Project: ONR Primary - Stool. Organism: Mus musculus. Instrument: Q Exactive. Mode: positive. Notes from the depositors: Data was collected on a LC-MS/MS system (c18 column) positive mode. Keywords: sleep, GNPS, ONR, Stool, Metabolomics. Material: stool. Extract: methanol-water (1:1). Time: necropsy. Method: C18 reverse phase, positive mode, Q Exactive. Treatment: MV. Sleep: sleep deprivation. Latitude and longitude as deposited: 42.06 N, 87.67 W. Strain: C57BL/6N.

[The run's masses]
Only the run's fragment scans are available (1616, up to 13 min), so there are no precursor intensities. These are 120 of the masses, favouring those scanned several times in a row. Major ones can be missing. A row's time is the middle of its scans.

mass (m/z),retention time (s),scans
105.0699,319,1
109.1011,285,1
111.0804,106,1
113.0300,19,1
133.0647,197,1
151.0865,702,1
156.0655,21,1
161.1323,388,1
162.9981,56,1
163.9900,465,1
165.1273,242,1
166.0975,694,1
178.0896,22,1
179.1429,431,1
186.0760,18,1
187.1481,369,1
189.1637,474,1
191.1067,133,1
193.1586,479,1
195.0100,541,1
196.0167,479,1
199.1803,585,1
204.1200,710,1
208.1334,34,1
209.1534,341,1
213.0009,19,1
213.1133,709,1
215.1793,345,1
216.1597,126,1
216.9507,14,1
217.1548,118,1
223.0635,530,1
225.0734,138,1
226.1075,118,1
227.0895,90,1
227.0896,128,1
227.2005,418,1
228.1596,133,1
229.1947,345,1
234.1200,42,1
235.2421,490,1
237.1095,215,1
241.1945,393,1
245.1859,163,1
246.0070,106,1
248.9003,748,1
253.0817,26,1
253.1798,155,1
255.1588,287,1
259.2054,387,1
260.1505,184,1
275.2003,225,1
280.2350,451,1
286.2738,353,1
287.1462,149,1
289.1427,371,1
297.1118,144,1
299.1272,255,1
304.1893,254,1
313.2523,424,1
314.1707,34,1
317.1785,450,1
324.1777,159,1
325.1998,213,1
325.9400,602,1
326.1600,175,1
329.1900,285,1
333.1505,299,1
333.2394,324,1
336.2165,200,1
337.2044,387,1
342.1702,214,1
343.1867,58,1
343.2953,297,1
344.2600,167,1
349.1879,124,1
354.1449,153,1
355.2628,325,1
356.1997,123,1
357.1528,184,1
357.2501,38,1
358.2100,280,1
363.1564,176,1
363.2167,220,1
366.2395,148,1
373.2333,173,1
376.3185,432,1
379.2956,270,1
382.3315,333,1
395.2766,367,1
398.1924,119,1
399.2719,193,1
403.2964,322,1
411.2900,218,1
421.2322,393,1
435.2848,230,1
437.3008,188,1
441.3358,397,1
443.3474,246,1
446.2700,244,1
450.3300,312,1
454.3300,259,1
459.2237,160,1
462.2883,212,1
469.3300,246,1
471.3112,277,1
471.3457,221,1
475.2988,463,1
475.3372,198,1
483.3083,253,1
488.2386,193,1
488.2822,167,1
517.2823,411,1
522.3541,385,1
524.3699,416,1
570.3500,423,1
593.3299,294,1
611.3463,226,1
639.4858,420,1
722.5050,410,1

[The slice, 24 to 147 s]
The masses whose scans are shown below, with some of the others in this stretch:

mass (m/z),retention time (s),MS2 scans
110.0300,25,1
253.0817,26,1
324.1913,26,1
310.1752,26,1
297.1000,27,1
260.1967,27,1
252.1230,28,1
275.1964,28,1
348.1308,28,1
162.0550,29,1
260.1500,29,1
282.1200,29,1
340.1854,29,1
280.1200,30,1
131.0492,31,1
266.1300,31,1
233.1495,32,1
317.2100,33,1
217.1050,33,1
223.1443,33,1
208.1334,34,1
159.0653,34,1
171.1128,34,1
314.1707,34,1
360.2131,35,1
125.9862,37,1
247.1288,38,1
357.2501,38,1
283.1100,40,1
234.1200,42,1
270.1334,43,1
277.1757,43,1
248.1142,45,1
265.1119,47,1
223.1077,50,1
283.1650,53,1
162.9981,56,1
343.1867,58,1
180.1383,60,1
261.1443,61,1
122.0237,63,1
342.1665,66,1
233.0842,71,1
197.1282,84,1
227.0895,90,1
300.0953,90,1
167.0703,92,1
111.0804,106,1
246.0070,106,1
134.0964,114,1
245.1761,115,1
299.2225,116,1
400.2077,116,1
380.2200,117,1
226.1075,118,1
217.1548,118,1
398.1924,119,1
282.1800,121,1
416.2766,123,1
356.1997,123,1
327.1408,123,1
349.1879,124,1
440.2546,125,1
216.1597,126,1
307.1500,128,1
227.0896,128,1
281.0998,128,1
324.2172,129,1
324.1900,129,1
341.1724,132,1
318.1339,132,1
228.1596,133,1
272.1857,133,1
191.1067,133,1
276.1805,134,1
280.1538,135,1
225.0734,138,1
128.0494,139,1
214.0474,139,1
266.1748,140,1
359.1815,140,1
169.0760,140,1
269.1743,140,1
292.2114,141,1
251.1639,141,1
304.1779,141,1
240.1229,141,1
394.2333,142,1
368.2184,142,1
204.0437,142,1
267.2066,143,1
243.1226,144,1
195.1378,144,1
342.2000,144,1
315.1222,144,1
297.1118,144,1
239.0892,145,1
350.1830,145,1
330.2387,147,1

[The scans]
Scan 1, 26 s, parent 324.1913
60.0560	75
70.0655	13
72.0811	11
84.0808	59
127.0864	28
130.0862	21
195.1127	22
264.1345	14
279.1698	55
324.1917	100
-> Tentative composition C16H26N3O4+.
Peak assignments:
70.0655 C4H8N+
72.0811 C4H10N+
84.0808 C5H10N+
127.0864 C6H11N2O+
130.0862 C6H12NO2+
195.1127 C10H15N2O2+
264.1345 C13H18N3O3+
279.1698 C15H23N2O3+
324.1917 C16H26N3O4+ (precursor)

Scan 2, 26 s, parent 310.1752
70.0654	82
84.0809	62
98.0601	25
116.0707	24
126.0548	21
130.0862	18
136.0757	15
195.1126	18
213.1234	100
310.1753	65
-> Likely Pro-Pro-Pro, O=C(O)C1CCCN1C(=O)C1CCCN1C(=O)C1CCCN1 or a close isomer (C15H23N3O4, [M+H]+). Likely class: Polypeptides.
Peak assignments:
70.0654 C4H8N+
84.0809 C5H10N+
98.0601 C5H8NO+
116.0707 C5H10NO2+
126.0548 C6H8NO2+
130.0862 C6H12NO2+
136.0757 C8H10NO+
195.1126 C10H15N2O2+
213.1234 C10H17N2O3+
310.1753 C15H24N3O4+ (precursor)

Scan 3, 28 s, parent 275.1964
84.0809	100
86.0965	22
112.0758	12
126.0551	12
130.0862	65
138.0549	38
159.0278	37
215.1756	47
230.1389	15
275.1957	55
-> C13H27N2O4+; most likely C13H26N2O4 as [M+H]+. No structure assigned. Likely class: Carboxylic acids and derivatives.
Peak assignments:
84.0809 C5H10N+
86.0965 C5H12N+
112.0758 C6H10NO+
126.0551 C6H8NO2+
130.0862 C6H12NO2+
138.0549 C7H8NO2+
215.1756 C11H23N2O2+
230.1389 C11H20NO4+
275.1957 C13H27N2O4+ (precursor)

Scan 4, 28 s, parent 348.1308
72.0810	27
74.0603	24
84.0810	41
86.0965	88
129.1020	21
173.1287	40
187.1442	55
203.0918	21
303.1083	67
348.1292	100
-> Appears at about the same time as scan 2, and the two masses fit one molecule, C15H23N3O4, as [M+H]+ there and [M+K]+ here. Going by this scan only: Small ions: 173.1287 C8H17N2O2+, 129.1020 C6H13N2O+, 86.0965 C5H12N+, 84.0810 C5H10N+, 74.0603 C3H8NO+, 72.0810 C4H10N+.

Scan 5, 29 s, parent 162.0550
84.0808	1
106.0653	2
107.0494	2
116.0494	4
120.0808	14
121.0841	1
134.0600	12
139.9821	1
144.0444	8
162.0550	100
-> C9H8NO2+; most likely C9H7NO2 as [M+H]+. No structure assigned.
Peak assignments:
106.0653 C7H8N+
107.0494 C7H7O+
116.0494 C8H6N+
134.0600 C8H8NO+
144.0444 C9H6NO+
162.0550 C9H8NO2+ (precursor)
Possible structures for C9H7NO2 [M+H]+ (probability):
3-hydroxy-1H-quinolin-2-one, O=c1[nH]c2ccccc2cc1O: 0.21
quinoline-2,6-diol, Oc1ccc2nc(O)ccc2c1: 0.04
2,8-Quinolinediol, O=c1ccc2cccc(O)c2[nH]1: 0.03
none of these: 0.72

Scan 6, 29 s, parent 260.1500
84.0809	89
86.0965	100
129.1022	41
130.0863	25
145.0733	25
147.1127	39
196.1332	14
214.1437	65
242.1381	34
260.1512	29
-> Tentative composition C12H22NO5+.
Peak assignments:
84.0809 C5H10N+
86.0965 C5H12N+
130.0863 C6H12NO2+
196.1332 C11H18NO2+
214.1437 C11H20NO3+
242.1381 C12H20NO4+
260.1512 C12H22NO5+ (precursor)

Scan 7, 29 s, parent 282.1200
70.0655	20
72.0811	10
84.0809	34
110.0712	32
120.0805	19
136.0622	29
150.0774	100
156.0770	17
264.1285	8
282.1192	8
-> Tentative composition C11H16N5O4+.
Peak assignments:
70.0655 C4H8N+
72.0811 C4H10N+
84.0809 C5H10N+
110.0712 C5H8N3+
120.0805 C8H10N+
136.0622 C5H6N5+
150.0774 C6H8N5+
156.0770 C6H10N3O2+
282.1192 C11H16N5O4+ (precursor)

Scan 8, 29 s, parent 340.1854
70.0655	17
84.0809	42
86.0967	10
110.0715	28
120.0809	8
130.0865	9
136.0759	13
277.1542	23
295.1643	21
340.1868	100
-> Tentative composition C16H26N3O5+.
Peak assignments:
70.0655 C4H8N+
84.0809 C5H10N+
86.0967 C5H12N+
110.0715 C5H8N3+
120.0809 C8H10N+
130.0865 C6H12NO2+
136.0759 C8H10NO+
277.1542 C15H21N2O3+
295.1643 C15H23N2O4+
340.1868 C16H26N3O5+ (precursor)

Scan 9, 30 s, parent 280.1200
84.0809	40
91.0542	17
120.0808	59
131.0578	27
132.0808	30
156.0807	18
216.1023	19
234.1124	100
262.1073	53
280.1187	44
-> Reads as metal adduct ion.

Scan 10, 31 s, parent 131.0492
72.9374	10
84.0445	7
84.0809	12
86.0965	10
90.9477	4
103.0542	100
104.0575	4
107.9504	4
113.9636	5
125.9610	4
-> Mass differences fit CO to 103.0542. Small ions: 103.0542 C8H7+, 84.0809 C5H10N+.

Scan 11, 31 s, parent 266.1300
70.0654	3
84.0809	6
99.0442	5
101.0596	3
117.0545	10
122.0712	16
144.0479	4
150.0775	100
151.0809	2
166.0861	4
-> Small ions: 122.0712 C6H8N3+, 84.0809 C5H10N+.

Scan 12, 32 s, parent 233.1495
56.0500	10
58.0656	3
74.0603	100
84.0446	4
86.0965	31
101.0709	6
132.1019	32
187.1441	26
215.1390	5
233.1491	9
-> C10H21N2O4+; most likely C10H20N2O4 as [M+H]+. No structure assigned. Likely class: Carboxylic acids and derivatives.
Peak assignments:
56.0500 C3H6N+
74.0603 C3H8NO+
86.0965 C5H12N+
101.0709 C4H9N2O+
132.1019 C6H14NO2+
187.1441 C9H19N2O2+
215.1390 C10H19N2O3+
233.1491 C10H21N2O4+ (precursor)

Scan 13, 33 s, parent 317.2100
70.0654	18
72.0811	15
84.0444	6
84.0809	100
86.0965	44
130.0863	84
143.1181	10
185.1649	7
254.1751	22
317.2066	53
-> Small ions: 143.1181 C7H15N2O+, 86.0965 C5H12N+, 84.0809 C5H10N+, 84.0444 C4H6NO+, 72.0811 C4H10N+, 70.0654 C4H8N+.

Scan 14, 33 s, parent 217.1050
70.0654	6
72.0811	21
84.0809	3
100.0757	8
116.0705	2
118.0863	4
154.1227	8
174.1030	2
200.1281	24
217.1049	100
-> Tentative composition C13H14NO2+. The selected precursor is its M+1 isotope peak.

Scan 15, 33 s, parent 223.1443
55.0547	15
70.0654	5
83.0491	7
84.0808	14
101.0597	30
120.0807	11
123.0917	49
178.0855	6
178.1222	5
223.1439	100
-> Tentative composition C12H19N2O2+.
Peak assignments:
55.0547 C4H7+
70.0654 C4H8N+
83.0491 C5H7O+
84.0808 C5H10N+
101.0597 C5H9O2+
120.0807 C8H10N+
123.0917 C7H11N2+
178.0855 C10H12NO2+
178.1222 C11H16NO+
223.1439 C12H19N2O2+ (precursor)

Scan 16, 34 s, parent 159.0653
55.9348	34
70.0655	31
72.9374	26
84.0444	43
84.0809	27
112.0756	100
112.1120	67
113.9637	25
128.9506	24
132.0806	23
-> Small ions: 84.0444 C4H6NO+.

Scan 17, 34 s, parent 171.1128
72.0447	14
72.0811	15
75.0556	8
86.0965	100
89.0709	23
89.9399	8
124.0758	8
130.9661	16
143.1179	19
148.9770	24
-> C8H15N2O2+; most likely C8H14N2O2 as [M+H]+. No structure assigned.
Peak assignments:
72.0447 C3H6NO+
72.0811 C4H10N+
75.0556 C2H7N2O+
86.0965 C5H12N+
89.0709 C3H9N2O+
124.0758 C7H10NO+
143.1179 C7H15N2O+
Possible structures for C8H14N2O2 [M+H]+ (probability):
2-methyl-5-propan-2-yl-2,5-dihydropyrazine-3,6-diol, CC1N=C(O)C(C(C)C)N=C1O: 0.06
3-(2-methylpropyl)piperazine-2,5-dione, CC(C)CC1NC(=O)CNC1=O: 0.04
none of these: 0.90

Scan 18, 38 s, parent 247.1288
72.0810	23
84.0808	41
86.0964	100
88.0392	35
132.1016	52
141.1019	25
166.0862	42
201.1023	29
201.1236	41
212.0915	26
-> C10H18N2O5, [M+H]+: aspartylleucine or an isomer (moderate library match). CC(C)CC(NC(=O)C(N)CC(=O)O)C(=O)O. Class: Organic acids and derivatives > Carboxylic acids and derivatives.
Peak assignments:
72.0810 C4H10N+
84.0808 C5H10N+
86.0964 C5H12N+
88.0392 C3H6NO2+
132.1016 C6H14NO2+
141.1019 C7H13N2O+
166.0862 C9H12NO2+
201.1236 C9H17N2O3+
212.0915 C10H14NO4+

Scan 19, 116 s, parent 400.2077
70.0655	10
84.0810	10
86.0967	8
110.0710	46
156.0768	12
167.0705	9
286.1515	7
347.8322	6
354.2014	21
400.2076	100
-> Tentative composition C18H30N3O7+. Another ion of the same compound would help confirm this.
Peak assignments:
70.0655 C4H8N+
84.0810 C5H10N+
86.0967 C5H12N+
110.0710 C5H8N3+
156.0768 C6H10N3O2+
167.0705 C9H11O3+
286.1515 C13H22N2O5+•
354.2014 C17H28N3O5+
400.2076 C18H30N3O7+ (precursor)

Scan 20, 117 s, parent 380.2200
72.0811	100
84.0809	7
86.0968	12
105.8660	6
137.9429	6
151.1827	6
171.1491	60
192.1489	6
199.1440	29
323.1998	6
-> [M+H]+ of C19H29N3O5; a weak lead is Val-Val-Tyr, CC(C)C(N)C(=O)NC(C(=O)NC(Cc1ccc(O)cc1)C(=O)O)C(C)C or something close to it. Likely class: Polypeptides.
Peak assignments:
72.0811 C4H10N+
84.0809 C5H10N+
86.0968 C5H12N+
171.1491 C9H19N2O+
192.1489 C11H18N3+
199.1440 C10H19N2O2+

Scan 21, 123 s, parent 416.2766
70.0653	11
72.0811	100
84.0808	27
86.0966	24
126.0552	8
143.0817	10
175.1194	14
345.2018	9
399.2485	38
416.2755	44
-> Small ions: 143.0817 C6H11N2O2+, 126.0552 C6H8NO2+, 86.0966 C5H12N+, 84.0808 C5H10N+, 72.0811 C4H10N+, 70.0653 C4H8N+. Ranked ion formulas (unconfirmed): C20H38N3O6+, score 0.43.

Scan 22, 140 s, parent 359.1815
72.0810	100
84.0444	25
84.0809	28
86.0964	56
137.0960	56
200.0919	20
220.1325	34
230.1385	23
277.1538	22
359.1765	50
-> Tentative composition C16H27N2O7+.
Peak assignments:
72.0810 C4H10N+
84.0444 C4H6NO+
84.0809 C5H10N+
86.0964 C5H12N+
137.0960 C9H13O+
200.0919 C9H14NO4+
220.1325 C13H18NO2+
230.1385 C11H20NO4+
277.1538 C15H21N2O3+

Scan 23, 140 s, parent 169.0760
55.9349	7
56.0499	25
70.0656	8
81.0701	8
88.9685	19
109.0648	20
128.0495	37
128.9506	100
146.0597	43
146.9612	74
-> Reads as calcium adduct ion (CaC5H13N4+). This scan alone may not settle the call.

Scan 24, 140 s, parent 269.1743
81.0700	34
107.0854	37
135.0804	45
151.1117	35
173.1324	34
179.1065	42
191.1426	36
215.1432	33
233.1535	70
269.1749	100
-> Mass differences fit 2 H2O to 233.1535, 3 H2O to 215.1432. Small ions: 151.1117 C10H15O+, 135.0804 C9H11O+, 107.0854 C8H11+, 81.0700 C6H9+.

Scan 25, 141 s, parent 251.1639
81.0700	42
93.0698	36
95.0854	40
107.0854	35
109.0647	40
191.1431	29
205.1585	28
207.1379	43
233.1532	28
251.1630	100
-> Mass differences fit H2O to 233.1532, CH2O2 to 205.1585, C2H4O2 to 191.1431. Small ions: 109.0647 C7H9O+, 107.0854 C8H11+, 95.0854 C7H11+, 93.0698 C7H9+, 81.0700 C6H9+.

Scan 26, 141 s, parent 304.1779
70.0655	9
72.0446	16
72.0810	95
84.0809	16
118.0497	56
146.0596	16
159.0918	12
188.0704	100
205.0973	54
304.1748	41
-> Small ions: 159.0918 C10H11N2+, 84.0809 C5H10N+, 72.0810 C4H10N+, 72.0446 C3H6NO+, 70.0655 C4H8N+.

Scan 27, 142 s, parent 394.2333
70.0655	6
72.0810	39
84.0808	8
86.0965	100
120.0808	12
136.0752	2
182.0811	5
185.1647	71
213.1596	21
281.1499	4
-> [M+H]+ of C20H31N3O5; a weak lead is Leu-Val-Tyr, CC(C)CC(N)C(=O)NC(C(=O)NC(Cc1ccc(O)cc1)C(=O)O)C(C)C or something close to it. Likely class: Polypeptides.
Peak assignments:
70.0655 C4H8N+
72.0810 C4H10N+
84.0808 C5H10N+
86.0965 C5H12N+
120.0808 C8H10N+
182.0811 C9H12NO3+
185.1647 C10H21N2O+
213.1596 C11H21N2O2+
281.1499 C14H21N2O4+
Possible structures for C20H31N3O5 [M+H]+ (probability):
Leu-Val-Tyr, CC(C)CC(N)C(=O)NC(C(=O)NC(Cc1ccc(O)cc1)C(=O)O)C(C)C: 0.41
Ile-Val-Tyr, CCC(C)C(N)C(=O)NC(C(=O)NC(Cc1ccc(O)cc1)C(=O)O)C(C)C: 0.12
none of these: 0.47

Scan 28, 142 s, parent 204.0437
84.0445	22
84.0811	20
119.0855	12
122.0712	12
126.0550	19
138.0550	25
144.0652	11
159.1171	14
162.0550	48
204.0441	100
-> Tentative composition C6H10N3O3S+. This scan alone may not settle the call.

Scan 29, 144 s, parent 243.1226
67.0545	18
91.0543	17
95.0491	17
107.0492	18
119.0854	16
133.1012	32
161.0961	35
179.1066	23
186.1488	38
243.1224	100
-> Mass differences fit CH2O2 + H2O to 179.1066. Small ions: 133.1012 C10H13+, 119.0854 C9H11+, 107.0492 C7H7O+, 95.0491 C6H7O+, 91.0543 C7H7+, 67.0545 C5H7+.

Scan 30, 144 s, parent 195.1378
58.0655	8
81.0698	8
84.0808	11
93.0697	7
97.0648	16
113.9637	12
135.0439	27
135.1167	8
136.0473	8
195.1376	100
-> Mass differences fit C2H4O2 to 135.1167. Small ions: 135.1167 C10H15+, 97.0648 C6H9O+, 93.0697 C7H9+, 81.0698 C6H9+, 58.0655 C3H8N+.

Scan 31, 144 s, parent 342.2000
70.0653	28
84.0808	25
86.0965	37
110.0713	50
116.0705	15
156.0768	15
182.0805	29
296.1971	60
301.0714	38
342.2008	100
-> Small ions: 116.0705 C5H10NO2+, 110.0713 C5H8N3+, 86.0965 C5H12N+, 84.0808 C5H10N+, 70.0653 C4H8N+.

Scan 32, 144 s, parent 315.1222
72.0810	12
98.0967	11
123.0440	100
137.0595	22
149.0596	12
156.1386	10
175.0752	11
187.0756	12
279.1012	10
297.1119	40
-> C18H19O5+; most likely C18H18O5 as [M+H]+. No structure assigned.
Peak assignments:
123.0440 C7H7O2+
137.0595 C8H9O2+
149.0596 C9H9O2+
175.0752 C11H11O2+
187.0756 C12H11O2+
279.1012 C18H15O3+
297.1119 C18H17O4+

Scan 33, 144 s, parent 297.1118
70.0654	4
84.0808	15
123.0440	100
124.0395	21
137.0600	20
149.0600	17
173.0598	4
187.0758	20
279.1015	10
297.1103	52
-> Comes out with scan 32, and the two masses fit one molecule, C18H18O5, as [M+H]+ there and [M+H-H2O]+ here. From this scan alone: Small ions: 137.0600 C8H9O2+, 124.0395 C6H6NO2+, 123.0440 C7H7O2+, 84.0808 C5H10N+.

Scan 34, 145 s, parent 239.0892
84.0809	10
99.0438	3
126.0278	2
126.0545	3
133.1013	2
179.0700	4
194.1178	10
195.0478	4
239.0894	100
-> Small ions: 99.0438 C5H7O2+, 84.0809 C5H10N+.

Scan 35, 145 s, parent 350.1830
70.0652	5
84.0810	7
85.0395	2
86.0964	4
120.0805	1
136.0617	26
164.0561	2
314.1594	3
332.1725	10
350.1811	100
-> Mass differences fit H2O to 332.1725. Small ions: 136.0617 C5H6N5+, 120.0805 C8H10N+, 86.0964 C5H12N+, 85.0395 C3H5N2O+, 84.0810 C5H10N+, 70.0652 C4H8N+.

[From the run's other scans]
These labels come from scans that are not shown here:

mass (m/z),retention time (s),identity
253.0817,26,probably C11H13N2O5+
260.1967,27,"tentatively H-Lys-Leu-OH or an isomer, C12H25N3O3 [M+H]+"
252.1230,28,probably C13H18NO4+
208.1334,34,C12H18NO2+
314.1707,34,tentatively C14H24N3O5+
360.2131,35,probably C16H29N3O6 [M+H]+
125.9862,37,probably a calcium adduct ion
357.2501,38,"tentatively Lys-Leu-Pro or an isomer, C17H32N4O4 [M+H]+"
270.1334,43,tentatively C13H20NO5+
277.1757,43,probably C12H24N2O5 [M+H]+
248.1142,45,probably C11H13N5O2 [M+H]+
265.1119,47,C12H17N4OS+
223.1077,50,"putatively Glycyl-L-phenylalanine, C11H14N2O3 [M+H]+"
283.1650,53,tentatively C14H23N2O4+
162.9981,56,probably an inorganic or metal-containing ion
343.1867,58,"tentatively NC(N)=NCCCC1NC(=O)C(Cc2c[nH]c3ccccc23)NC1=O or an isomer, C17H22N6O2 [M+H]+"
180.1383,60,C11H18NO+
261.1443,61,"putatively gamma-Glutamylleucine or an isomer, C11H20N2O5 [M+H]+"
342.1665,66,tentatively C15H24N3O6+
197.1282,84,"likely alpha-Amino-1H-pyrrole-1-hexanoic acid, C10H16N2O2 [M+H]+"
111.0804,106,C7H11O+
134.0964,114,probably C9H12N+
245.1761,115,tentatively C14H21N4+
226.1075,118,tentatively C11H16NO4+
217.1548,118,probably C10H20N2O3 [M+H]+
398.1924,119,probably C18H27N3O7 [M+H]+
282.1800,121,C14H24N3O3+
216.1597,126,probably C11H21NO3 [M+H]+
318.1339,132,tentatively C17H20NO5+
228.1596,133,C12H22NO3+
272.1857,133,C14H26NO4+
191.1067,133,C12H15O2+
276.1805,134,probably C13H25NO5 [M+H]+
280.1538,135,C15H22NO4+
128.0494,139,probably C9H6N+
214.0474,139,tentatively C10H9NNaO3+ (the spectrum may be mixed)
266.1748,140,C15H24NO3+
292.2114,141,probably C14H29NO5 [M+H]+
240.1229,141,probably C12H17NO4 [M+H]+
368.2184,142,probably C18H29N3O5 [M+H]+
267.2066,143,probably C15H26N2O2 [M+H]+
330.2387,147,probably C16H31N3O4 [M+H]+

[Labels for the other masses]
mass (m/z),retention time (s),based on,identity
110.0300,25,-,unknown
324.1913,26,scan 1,tentatively C16H26N3O4+
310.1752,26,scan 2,"likely Pro-Pro-Pro or an isomer, C15H23N3O4 [M+H]+"
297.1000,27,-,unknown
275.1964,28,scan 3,probably C13H26N2O4 [M+H]+
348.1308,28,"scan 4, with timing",probably [M+K]+ of the molecule that gives 310.1752 (likely Pro-Pro-Pro or an isomer)
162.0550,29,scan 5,probably C9H7NO2 [M+H]+
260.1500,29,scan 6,tentatively C12H22NO5+
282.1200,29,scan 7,tentatively C11H16N5O4+
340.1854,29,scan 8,tentatively C16H26N3O5+
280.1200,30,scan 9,probably a metal adduct ion
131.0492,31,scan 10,unknown
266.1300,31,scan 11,unknown
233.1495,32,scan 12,probably C10H20N2O4 [M+H]+
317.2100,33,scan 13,unknown
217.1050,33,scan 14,perhaps an isotope peak of C13H14NO2+
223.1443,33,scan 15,tentatively C12H19N2O2+
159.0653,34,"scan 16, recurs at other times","unknown (perhaps background, or a peak's tail)"
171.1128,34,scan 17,probably C8H14N2O2 [M+H]+
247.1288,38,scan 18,"tentatively aspartylleucine or an isomer, C10H18N2O5 [M+H]+"
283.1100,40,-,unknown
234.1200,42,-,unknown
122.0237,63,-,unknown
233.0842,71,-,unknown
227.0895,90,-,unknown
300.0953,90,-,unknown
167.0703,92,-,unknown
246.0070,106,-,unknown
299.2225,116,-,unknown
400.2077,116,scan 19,tentatively C18H30N3O7+
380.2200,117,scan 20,"tentatively Val-Val-Tyr or an isomer, C19H29N3O5 [M+H]+"
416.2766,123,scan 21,unknown
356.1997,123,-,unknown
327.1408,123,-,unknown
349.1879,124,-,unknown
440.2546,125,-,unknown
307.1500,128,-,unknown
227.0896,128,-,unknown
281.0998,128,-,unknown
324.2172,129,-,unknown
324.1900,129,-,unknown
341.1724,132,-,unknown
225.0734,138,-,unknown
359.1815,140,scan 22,tentatively C16H27N2O7+
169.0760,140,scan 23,probably a calcium adduct ion
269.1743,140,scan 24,unknown
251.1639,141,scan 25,unknown
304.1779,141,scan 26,unknown
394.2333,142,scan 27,"tentatively Leu-Val-Tyr or an isomer, C20H31N3O5 [M+H]+"
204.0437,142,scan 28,tentatively C6H10N3O3S+
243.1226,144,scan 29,unknown
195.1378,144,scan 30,unknown
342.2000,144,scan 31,unknown
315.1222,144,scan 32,probably C18H18O5 [M+H]+
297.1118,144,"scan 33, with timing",probably [M+H-H2O]+ of the molecule that gives 315.1222 (C18H18O5)
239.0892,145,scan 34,unknown
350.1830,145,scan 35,unknown

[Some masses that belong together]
- At 26 s, 2 masses probably come from one molecule, likely Pro-Pro-Pro or an isomer (C15H23N3O4): 310.1752 [M+H]+ and 348.1308 [M+K]+.
- At 144 s, 2 masses probably come from one molecule, C18H18O5: 315.1222 [M+H]+ and 297.1118 [M+H-H2O]+.